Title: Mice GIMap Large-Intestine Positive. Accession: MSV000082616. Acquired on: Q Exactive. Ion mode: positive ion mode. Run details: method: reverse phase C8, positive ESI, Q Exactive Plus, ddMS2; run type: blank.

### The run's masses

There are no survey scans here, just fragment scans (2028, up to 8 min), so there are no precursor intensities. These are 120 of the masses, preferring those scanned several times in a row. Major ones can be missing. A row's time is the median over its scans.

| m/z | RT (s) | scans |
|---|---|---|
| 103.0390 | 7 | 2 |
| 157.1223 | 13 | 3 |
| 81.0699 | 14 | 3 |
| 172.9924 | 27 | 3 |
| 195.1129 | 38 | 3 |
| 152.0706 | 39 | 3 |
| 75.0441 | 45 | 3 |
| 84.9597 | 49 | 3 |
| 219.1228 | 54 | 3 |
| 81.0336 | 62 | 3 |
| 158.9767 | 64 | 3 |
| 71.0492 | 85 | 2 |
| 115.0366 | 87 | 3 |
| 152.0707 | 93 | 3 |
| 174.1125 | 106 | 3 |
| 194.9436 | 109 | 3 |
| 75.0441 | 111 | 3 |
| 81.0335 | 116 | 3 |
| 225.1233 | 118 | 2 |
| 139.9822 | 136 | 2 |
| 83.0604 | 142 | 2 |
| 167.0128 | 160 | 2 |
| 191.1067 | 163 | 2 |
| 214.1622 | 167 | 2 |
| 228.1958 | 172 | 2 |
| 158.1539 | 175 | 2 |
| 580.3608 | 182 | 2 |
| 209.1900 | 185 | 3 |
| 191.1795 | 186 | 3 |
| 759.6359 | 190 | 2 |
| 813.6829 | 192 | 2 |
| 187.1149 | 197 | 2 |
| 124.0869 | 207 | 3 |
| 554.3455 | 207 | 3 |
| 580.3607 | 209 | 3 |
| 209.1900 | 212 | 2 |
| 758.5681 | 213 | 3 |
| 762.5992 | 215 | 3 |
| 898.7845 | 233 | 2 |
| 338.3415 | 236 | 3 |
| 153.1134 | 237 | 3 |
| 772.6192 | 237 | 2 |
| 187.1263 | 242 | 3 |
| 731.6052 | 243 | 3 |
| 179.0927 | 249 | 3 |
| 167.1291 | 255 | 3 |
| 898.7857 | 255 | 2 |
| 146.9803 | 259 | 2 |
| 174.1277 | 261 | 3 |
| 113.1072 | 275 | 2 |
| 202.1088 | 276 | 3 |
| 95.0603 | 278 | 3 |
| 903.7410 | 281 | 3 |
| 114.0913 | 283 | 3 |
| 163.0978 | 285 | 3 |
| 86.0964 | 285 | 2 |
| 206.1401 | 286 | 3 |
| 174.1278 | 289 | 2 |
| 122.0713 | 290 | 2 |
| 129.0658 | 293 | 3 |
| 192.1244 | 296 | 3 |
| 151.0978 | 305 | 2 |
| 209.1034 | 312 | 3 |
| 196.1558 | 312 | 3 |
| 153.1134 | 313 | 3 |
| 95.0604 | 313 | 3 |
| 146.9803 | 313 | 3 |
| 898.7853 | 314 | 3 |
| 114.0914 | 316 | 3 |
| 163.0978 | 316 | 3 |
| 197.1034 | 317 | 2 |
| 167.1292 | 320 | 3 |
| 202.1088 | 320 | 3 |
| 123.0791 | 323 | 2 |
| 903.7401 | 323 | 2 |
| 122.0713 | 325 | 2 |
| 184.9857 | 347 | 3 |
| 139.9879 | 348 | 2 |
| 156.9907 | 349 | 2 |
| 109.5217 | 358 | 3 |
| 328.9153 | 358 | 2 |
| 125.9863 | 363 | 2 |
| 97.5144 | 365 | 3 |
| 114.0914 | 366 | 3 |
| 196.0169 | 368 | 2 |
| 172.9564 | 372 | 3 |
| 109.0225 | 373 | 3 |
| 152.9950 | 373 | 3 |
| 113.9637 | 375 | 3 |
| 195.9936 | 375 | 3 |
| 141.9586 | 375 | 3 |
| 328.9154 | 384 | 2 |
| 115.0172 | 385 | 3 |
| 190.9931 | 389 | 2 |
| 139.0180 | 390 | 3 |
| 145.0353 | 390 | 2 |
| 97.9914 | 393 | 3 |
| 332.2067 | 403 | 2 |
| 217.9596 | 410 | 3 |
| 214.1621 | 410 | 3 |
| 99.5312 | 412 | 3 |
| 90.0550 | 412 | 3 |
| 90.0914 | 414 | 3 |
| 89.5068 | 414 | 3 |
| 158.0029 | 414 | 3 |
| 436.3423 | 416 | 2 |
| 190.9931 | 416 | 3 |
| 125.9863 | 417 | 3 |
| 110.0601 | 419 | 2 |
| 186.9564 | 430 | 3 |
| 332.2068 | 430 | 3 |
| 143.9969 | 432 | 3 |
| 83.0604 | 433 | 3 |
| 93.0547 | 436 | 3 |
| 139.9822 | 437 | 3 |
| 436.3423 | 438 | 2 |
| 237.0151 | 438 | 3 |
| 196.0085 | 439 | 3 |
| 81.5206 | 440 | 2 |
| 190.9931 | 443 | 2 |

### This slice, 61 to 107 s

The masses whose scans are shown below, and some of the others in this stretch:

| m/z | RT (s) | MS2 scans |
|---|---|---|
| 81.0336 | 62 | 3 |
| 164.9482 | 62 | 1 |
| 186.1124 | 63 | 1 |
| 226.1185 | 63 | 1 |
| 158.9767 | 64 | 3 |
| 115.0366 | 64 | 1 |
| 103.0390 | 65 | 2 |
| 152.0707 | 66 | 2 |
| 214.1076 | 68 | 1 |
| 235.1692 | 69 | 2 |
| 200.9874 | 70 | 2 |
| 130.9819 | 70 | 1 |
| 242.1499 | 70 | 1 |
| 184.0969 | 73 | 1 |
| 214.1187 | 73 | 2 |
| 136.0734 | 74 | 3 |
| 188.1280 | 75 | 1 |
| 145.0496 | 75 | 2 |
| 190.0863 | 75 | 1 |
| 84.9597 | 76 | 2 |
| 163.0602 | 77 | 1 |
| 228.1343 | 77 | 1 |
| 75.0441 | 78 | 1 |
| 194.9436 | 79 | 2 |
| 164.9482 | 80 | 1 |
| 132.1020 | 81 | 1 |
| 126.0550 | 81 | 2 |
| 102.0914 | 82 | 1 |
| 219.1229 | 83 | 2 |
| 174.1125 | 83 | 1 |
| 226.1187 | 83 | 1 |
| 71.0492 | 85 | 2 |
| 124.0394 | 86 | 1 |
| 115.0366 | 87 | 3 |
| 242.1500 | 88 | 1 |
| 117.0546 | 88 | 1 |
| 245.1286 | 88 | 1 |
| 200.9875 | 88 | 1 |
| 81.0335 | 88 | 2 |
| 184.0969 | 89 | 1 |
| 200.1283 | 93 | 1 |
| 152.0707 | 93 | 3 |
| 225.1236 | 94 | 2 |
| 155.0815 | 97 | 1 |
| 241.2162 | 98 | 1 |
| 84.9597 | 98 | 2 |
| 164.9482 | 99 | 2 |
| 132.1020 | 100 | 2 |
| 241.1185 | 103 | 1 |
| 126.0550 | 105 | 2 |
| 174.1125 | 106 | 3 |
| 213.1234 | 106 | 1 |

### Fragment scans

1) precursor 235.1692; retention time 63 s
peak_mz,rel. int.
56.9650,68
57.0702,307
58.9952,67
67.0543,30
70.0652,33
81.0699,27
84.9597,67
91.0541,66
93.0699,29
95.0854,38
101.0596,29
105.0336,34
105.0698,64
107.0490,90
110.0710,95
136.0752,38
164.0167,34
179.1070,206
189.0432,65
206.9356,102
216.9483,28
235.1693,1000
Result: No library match. No formula scored well. Precursor loses C4H8 to 179.1070. Small ions: 107.0490 C7H7O+, 105.0698 C8H9+, 101.0596 C5H9O2+, 95.0854 C7H11+, 93.0699 C7H9+, 91.0541 C7H7+, 81.0699 C6H9+, 70.0652 C4H8N+, 67.0543 C5H7+, 57.0702 C4H9+. Commonly read as 91.0541 (benzyl or tropylium), though other structures fit.

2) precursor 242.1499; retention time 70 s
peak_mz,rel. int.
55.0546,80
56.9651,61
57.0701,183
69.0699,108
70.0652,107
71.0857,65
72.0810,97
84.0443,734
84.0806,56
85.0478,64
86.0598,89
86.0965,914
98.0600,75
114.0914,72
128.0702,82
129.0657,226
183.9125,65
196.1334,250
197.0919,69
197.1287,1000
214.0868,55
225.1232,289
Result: Ion formula C11H20N3O3+; adduct and structure open. Class: Carboxylic acids and derivatives.
Annotated peaks:
  55.0546 C4H7+ loss of C7H13N3O3
  57.0701 C4H9+ loss of C7H11N3O3
  69.0699 C5H9+ loss of C6H11N3O3
  70.0652 C4H8N+ loss of C7H12N2O3
  71.0857 C5H11+ loss of C6H9N3O3
  72.0810 C4H10N+ loss of C7H10N2O3
  84.0443 C4H6NO+ loss of C7H14N2O2
  84.0806 C5H10N+ loss of C6H10N2O3
  86.0598 C4H8NO+ loss of C7H12N2O2
  86.0965 C5H12N+ loss of C6H8N2O3
  98.0600 C5H8NO+ loss of C6H12N2O2
  114.0914 C6H12NO+ loss of C5H8N2O2
  128.0702 C6H10NO2+ loss of C5H10N2O
  129.0657 C5H9N2O2+ loss of C6H11NO
  197.0919 C9H13N2O3+ loss of C2H7N
  197.1287 C10H17N2O2+ loss of CH3NO
  225.1232 C11H17N2O3+ loss of NH3
Candidates for C11H19N3O3 [M+H]+, with the chance of each:
  0.40 CC(C)CC1NC(=O)C(CCC(N)=O)NC1=O
  0.07 3-(5-butan-2-yl-3,6-dioxopiperazin-2-yl)propanamide, CCC(C)C1NC(=O)C(CCC(N)=O)NC1=O (in silico)
  0.53 something else

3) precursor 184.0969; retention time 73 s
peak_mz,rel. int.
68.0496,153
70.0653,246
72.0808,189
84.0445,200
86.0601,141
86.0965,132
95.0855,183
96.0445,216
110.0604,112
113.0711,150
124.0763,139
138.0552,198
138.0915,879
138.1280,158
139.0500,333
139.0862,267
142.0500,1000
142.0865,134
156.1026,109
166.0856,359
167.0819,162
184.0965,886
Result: Ion formula C9H14NO3+; adduct and structure open.
Annotated peaks:
  68.0496 C4H6N+ loss of C5H8O3
  70.0653 C4H8N+ loss of C5H6O3
  72.0808 C4H10N+ loss of C5H4O3
  84.0445 C4H6NO+ loss of C5H8O2
  86.0601 C4H8NO+ loss of C5H6O2
  86.0965 C5H12N+ loss of C4H2O3
  95.0855 C7H11+ loss of C2H3NO3
  96.0445 C5H6NO+ loss of C4H8O2
  110.0604 C6H8NO+ loss of C3H6O2
  124.0763 C7H10NO+ loss of C2H4O2
  138.0552 C7H8NO2+ loss of C2H6O
  138.0915 C8H12NO+ loss of CH2O2
  142.0500 C6H8NO3+ loss of C3H6
  142.0865 C7H12NO2+ loss of C2H2O
  156.1026 C8H14NO2+ loss of CO
  166.0856 C9H12NO2+ loss of H2O
  184.0965 C9H14NO3+ (precursor)

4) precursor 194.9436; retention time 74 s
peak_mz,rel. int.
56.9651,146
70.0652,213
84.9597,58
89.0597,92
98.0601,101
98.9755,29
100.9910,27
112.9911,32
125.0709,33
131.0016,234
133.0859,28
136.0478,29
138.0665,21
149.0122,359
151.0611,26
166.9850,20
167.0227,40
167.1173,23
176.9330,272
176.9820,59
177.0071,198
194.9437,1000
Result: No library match. No formula scored well. Precursor loses H2O to 176.9330.

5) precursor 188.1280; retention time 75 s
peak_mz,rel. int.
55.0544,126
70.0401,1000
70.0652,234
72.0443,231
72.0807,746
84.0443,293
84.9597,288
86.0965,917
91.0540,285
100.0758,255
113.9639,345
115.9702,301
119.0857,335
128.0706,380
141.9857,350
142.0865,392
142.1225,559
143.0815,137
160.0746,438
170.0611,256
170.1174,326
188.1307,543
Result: Ion C9H18NO3+, likely [M+H]+ of C9H17NO3; structure open.
Annotated peaks:
  55.0544 C4H7+ loss of C5H11NO3
  70.0652 C4H8N+ loss of C5H10O3
  72.0807 C4H10N+ loss of C5H8O3
  84.0443 C4H6NO+ loss of C5H12O2
  86.0965 C5H12N+ loss of C4H6O3
  91.0540 C7H7+
  100.0758 C5H10NO+ loss of C4H8O2
  128.0706 C6H10NO2+ loss of C3H8O
  142.0865 C7H12NO2+ loss of C2H6O
  142.1225 C8H16NO+ loss of CH2O2
  170.1174 C9H16NO2+ loss of H2O

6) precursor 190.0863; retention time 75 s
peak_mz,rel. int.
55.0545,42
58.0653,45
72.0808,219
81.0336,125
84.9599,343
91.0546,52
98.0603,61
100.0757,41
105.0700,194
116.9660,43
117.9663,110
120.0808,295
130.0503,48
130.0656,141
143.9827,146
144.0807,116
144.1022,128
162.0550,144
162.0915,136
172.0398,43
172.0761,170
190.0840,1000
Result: Ion formula C11H12NO2+; adduct and structure open.
Annotated peaks:
  55.0545 C4H7+ loss of C7H5NO2
  58.0653 C3H8N+ loss of C8H4O2
  81.0336 C5H5O+ loss of C6H7NO
  91.0546 C7H7+ loss of C4H5NO2
  98.0603 C5H8NO+ loss of C6H4O
  105.0700 C8H9+ loss of C3H3NO2
  120.0808 C8H10N+ loss of C3H2O2
  130.0656 C9H8N+ loss of C2H4O2
  144.0807 C10H10N+ loss of CH2O2
  162.0550 C9H8NO2+ loss of C2H4
  162.0915 C10H12NO+ loss of CO
  172.0761 C11H10NO+ loss of H2O

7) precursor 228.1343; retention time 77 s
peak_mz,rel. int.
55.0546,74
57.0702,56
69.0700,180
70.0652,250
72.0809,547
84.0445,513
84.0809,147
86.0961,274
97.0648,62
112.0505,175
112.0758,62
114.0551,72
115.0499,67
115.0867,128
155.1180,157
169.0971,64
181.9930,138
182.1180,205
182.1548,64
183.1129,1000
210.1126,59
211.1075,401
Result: Ion formula C10H18N3O3+; adduct and structure open. Class: Carboxylic acids and derivatives.
Annotated peaks:
  55.0546 C4H7+ loss of C6H11N3O3
  57.0702 C4H9+ loss of C6H9N3O3
  69.0700 C5H9+ loss of C5H9N3O3
  70.0652 C4H8N+ loss of C6H10N2O3
  72.0809 C4H10N+ loss of C6H8N2O3
  84.0445 C4H6NO+ loss of C6H12N2O2
  84.0809 C5H10N+ loss of C5H8N2O3
  86.0961 C5H12N+ loss of C5H6N2O3
  97.0648 C6H9O+ loss of C4H9N3O2
  112.0505 C4H6N3O+ loss of C6H12O2
  112.0758 C6H10NO+ loss of C4H8N2O2
  114.0551 C5H8NO2+ loss of C5H10N2O
  115.0499 C4H7N2O2+ loss of C6H11NO
  115.0867 C5H11N2O+ loss of C5H7NO2
  155.1180 C8H15N2O+ loss of C2H3NO2
  169.0971 C8H13N2O2+ loss of C2H5NO
  183.1129 C9H15N2O2+ loss of CH3NO
  211.1075 C10H15N2O3+ loss of NH3
Candidates for C10H17N3O3 [M+H]+, with the chance of each:
  0.10 Cordycedipeptide A, CCC(C)C1NC(=O)C(CC(N)=O)NC1=O
  0.09 CC(C)C1NC(=O)C(CCC(N)=O)NC1=O (in silico)
  0.07 CC(C)CC1NC(=O)C(CC(N)=O)NC1=O
  0.74 something else

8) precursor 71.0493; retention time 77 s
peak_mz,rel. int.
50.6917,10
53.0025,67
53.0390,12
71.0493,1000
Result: Ion formula probably C4H7O+. A better scan would help confirm this.

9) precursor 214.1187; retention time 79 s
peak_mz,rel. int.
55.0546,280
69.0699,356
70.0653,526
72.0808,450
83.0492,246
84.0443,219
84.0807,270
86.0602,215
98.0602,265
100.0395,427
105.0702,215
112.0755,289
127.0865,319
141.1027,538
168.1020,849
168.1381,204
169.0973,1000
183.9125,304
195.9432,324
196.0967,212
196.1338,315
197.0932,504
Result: Ion formula C9H16N3O3+; adduct and structure open.
Annotated peaks:
  55.0546 C4H7+ loss of C5H9N3O3
  69.0699 C5H9+ loss of C4H7N3O3
  70.0653 C4H8N+ loss of C5H8N2O3
  72.0808 C4H10N+ loss of C5H6N2O3
  83.0492 C5H7O+ loss of C4H9N3O2
  84.0443 C4H6NO+ loss of C5H10N2O2
  84.0807 C5H10N+ loss of C4H6N2O3
  86.0602 C4H8NO+ loss of C5H8N2O2
  98.0602 C5H8NO+ loss of C4H8N2O2
  100.0395 C4H6NO2+ loss of C5H10N2O
  105.0702 C8H9+ loss of CH7N3O3
  112.0755 C6H10NO+ loss of C3H6N2O2
  127.0865 C6H11N2O+ loss of C3H5NO2
  141.1027 C7H13N2O+ loss of C2H3NO2
  169.0973 C8H13N2O2+ loss of CH3NO

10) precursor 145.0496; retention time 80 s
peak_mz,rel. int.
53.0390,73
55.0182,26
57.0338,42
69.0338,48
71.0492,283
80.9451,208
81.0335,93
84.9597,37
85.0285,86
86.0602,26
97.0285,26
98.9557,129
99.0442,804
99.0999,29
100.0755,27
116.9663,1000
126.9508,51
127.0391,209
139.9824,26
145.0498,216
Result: Ion formula C6H9O4+; adduct and structure open.

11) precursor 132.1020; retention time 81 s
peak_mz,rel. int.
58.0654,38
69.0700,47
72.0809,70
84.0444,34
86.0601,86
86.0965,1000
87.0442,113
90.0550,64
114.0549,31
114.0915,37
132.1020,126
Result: Tentatively Leucine, CC(C)CC(N)C(=O)O or a related isomer (C6H13NO2, [M+H]+). Class: Carboxylic acids and derivatives.
Annotated peaks:
  69.0700 C5H9+ loss of CH5NO2
  72.0809 C4H10N+ loss of C2H4O2
  86.0601 C4H8NO+ loss of C2H6O
  86.0965 C5H12N+ loss of CH2O2
  87.0442 C4H7O2+ loss of C2H7N
  90.0550 C3H8NO2+ loss of C3H6
  132.1020 C6H14NO2+ (precursor)
Candidates for C6H13NO2 [M+H]+, with the chance of each:
  0.16 Leucine, CC(C)CC(N)C(=O)O
  0.09 Isoleucine, CCC(C)C(N)C(=O)O
  0.75 something else

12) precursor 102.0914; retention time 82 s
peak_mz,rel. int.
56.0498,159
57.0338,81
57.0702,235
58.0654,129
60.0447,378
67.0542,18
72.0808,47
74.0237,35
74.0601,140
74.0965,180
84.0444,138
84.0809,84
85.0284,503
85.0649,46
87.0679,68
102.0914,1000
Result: Ion formula C5H12NO+; adduct and structure open.
Annotated peaks:
  56.0498 C3H6N+ loss of C2H6O
  57.0338 C3H5O+ loss of C2H7N
  57.0702 C4H9+ loss of CH3NO
  58.0654 C3H8N+ loss of C2H4O
  60.0447 C2H6NO+ loss of C3H6
  72.0808 C4H10N+ loss of CH2O
  74.0601 C3H8NO+ loss of C2H4
  74.0965 C4H12N+ loss of CO
  84.0809 C5H10N+ loss of H2O
  85.0649 C5H9O+ loss of NH3
  102.0914 C5H12NO+ (precursor)

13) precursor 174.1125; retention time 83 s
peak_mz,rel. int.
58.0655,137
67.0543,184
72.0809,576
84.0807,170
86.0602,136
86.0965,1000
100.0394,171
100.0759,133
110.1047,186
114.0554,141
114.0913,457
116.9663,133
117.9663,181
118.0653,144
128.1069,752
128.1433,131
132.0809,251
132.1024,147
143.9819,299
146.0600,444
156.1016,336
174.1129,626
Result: Ion C8H16NO3+, likely [M+H]+ of C8H15NO3; structure open. Class: Carboxylic acids and derivatives.
Annotated peaks:
  58.0655 C3H8N+ loss of C5H8O3
  67.0543 C5H7+ loss of C3H9NO3
  72.0809 C4H10N+ loss of C4H6O3
  84.0807 C5H10N+ loss of C3H6O3
  86.0602 C4H8NO+ loss of C4H8O2
  86.0965 C5H12N+ loss of C3H4O3
  100.0394 C4H6NO2+ loss of C4H10O
  100.0759 C5H10NO+ loss of C3H6O2
  114.0554 C5H8NO2+ loss of C3H8O
  114.0913 C6H12NO+ loss of C2H4O2
  128.1069 C7H14NO+ loss of CH2O2
  132.1024 C6H14NO2+ loss of C2H2O
  156.1016 C8H14NO2+ loss of H2O
  174.1129 C8H16NO3+ (precursor)
Candidates for C8H15NO3 [M+H]+, with the chance of each:
  0.42 N-acetyl-l-leucine, CC(=O)NC(CC(C)C)C(=O)O
  0.16 N-Acetyl-allo-isoleucine, CCC(C)C(NC(C)=O)C(=O)O
  0.05 N-acetyl-d-norleucine, CCCCC(NC(C)=O)C(=O)O
  0.37 something else

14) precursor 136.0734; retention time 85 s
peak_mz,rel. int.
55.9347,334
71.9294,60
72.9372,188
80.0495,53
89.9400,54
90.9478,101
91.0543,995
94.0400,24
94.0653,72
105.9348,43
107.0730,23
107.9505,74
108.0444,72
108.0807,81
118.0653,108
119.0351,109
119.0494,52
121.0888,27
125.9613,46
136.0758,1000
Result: Ion formula C8H10NO+; adduct and structure open.
Annotated peaks:
  80.0495 C5H6N+ loss of C3H4O
  91.0543 C7H7+ loss of CH3NO
  94.0653 C6H8N+ loss of C2H2O
  108.0444 C6H6NO+ loss of C2H4
  108.0807 C7H10N+ loss of CO
  118.0653 C8H8N+ loss of H2O
  119.0494 C8H7O+ loss of NH3
  136.0758 C8H10NO+ (precursor)

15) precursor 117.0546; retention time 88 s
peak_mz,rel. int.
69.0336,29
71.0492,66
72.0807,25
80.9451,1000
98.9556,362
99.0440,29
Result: Ion formula C5H9O3+; adduct and structure open. Another ion of the same compound would help confirm this.

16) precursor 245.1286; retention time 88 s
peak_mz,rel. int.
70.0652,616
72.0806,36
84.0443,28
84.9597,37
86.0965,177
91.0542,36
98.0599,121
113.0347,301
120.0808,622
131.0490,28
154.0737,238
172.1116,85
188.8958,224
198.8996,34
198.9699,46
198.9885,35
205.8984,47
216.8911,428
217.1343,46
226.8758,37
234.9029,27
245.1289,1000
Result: Ion C14H17N2O2+, likely [M+H]+ of C14H16N2O2; structure open. Class: Carboxylic acids and derivatives.
Annotated peaks:
  70.0652 C4H8N+ loss of C10H9NO2
  72.0806 C4H10N+ loss of C10H7NO2
  84.0443 C4H6NO+ loss of C10H11NO
  86.0965 C5H12N+ loss of C9H5NO2
  91.0542 C7H7+ loss of C7H10N2O2
  98.0599 C5H8NO+ loss of C9H9NO
  113.0347 C4H5N2O2+ loss of C10H12
  120.0808 C8H10N+ loss of C6H7NO2
  131.0490 C9H7O+ loss of C5H10N2O
  154.0737 C7H10N2O2+•
  172.1116 C12H14N+ loss of C2H3NO2
  217.1343 C13H17N2O+ loss of CO
  245.1289 C14H17N2O2+ (precursor)
Candidates for C14H16N2O2 [M+H]+, with the chance of each:
  0.21 cyclo(L-Phe-D-Pro), O=C1NC(Cc2ccccc2)C(=O)N2CCCC12
  0.04 6-benzyl-1-prop-2-enylpiperazine-2,5-dione, C=CCN1C(=O)CNC(=O)C1Cc1ccccc1
  0.03 O=C1NC(=O)C(Cc2ccccc2)N2CCCC12
  0.72 something else

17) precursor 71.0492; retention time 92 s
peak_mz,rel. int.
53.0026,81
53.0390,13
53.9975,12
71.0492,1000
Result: Ion C4H7O+, likely [M+H]+ of C4H6O; structure open.

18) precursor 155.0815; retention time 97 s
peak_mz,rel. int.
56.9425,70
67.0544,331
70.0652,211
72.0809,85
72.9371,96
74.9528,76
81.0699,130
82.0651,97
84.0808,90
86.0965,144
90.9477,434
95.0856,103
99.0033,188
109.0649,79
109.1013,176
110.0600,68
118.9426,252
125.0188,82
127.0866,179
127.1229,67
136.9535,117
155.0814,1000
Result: Ion formula probably C7H11N2O2+.

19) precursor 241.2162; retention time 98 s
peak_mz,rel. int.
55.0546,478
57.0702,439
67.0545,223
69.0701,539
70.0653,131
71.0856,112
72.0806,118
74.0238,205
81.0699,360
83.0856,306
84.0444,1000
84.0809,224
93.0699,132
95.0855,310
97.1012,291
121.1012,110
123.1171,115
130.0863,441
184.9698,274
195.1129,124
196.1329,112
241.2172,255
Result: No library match. No formula scored well. Small ions: 123.1171 C9H15+, 97.1012 C7H13+, 95.0855 C7H11+, 83.0856 C6H11+, 81.0699 C6H9+, 71.0856 C5H11+, 69.0701 C5H9+, 67.0545 C5H7+, 57.0702 C4H9+, 55.0546 C4H7+.

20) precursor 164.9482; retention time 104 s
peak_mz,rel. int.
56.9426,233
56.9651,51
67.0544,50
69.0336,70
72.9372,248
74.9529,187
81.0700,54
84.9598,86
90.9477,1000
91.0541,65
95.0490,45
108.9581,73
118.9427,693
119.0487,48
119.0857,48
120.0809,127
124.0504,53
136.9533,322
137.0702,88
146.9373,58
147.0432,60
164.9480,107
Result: Reads as inorganic or metal-containing ion.

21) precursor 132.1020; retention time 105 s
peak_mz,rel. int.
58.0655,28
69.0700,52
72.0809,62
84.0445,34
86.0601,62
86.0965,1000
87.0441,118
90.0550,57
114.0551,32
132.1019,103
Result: Tentatively Isoleucine, CCC(C)C(N)C(=O)O or a related isomer (C6H13NO2, [M+H]+).
Annotated peaks:
  69.0700 C5H9+ loss of CH5NO2
  72.0809 C4H10N+ loss of C2H4O2
  86.0601 C4H8NO+ loss of C2H6O
  86.0965 C5H12N+ loss of CH2O2
  87.0441 C4H7O2+ loss of C2H7N
  90.0550 C3H8NO2+ loss of C3H6
  132.1019 C6H14NO2+ (precursor)
Candidates for C6H13NO2 [M+H]+, with the chance of each:
  0.13 Isoleucine, CCC(C)C(N)C(=O)O
  0.09 Leucine, CC(C)CC(N)C(=O)O
  0.03 Norleucine, CCCCC(N)C(=O)O
  0.75 something else

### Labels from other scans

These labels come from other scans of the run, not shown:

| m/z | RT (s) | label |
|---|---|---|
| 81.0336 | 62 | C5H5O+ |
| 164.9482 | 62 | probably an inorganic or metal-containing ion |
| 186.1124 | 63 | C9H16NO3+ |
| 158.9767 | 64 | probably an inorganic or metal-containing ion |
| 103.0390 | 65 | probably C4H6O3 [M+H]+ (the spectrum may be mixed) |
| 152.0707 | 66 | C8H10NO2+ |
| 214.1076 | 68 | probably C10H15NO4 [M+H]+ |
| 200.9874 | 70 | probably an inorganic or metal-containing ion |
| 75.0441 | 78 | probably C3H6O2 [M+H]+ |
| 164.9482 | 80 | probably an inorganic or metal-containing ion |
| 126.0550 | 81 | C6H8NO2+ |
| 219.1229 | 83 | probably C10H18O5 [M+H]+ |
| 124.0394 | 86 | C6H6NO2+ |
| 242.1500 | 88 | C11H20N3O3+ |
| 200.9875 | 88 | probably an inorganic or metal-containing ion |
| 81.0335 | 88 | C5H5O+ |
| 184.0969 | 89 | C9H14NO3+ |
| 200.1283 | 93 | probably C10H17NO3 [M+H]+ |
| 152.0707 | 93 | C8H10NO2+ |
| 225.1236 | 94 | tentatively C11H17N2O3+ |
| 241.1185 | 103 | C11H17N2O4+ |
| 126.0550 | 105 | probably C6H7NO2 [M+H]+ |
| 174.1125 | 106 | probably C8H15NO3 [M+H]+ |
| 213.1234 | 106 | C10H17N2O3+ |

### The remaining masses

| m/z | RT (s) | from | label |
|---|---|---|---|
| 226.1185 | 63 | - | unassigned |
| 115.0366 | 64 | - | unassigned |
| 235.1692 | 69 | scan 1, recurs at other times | unassigned (perhaps background, or a peak's tail) |
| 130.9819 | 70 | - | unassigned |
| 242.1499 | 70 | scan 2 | C11H20N3O3+ |
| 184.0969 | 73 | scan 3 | C9H14NO3+ |
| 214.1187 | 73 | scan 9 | C9H16N3O3+ |
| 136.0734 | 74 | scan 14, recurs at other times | C8H10NO+ (perhaps background, or a peak's tail) |
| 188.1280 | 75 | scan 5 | probably C9H17NO3 [M+H]+ |
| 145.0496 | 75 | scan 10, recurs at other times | probably C6H9O4+ (perhaps background, or a peak's tail) |
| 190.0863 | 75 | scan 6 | C11H12NO2+ |
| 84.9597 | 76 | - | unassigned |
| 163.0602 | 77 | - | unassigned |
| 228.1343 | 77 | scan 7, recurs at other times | C10H18N3O3+ (perhaps background, or a peak's tail) |
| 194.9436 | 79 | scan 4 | unassigned |
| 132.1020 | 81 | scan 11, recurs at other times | tentatively Leucine or an isomer, C6H13NO2 [M+H]+ (perhaps background, or a peak's tail) |
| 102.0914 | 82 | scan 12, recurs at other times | C5H12NO+ (perhaps background, or a peak's tail) |
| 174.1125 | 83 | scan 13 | probably C8H15NO3 [M+H]+ |
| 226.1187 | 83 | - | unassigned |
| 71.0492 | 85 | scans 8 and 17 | probably C4H6O [M+H]+ |
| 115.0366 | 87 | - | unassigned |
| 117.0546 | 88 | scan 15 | probably C5H9O3+ |
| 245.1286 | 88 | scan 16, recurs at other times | probably C14H16N2O2 [M+H]+ (perhaps background, or a peak's tail) |
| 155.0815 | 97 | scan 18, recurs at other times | tentatively C7H11N2O2+ (perhaps background, or a peak's tail) |
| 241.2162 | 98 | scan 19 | unassigned |
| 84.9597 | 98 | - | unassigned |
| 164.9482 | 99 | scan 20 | probably an inorganic or metal-containing ion |
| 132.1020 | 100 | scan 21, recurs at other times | tentatively Isoleucine or an isomer, C6H13NO2 [M+H]+ (perhaps background, or a peak's tail) |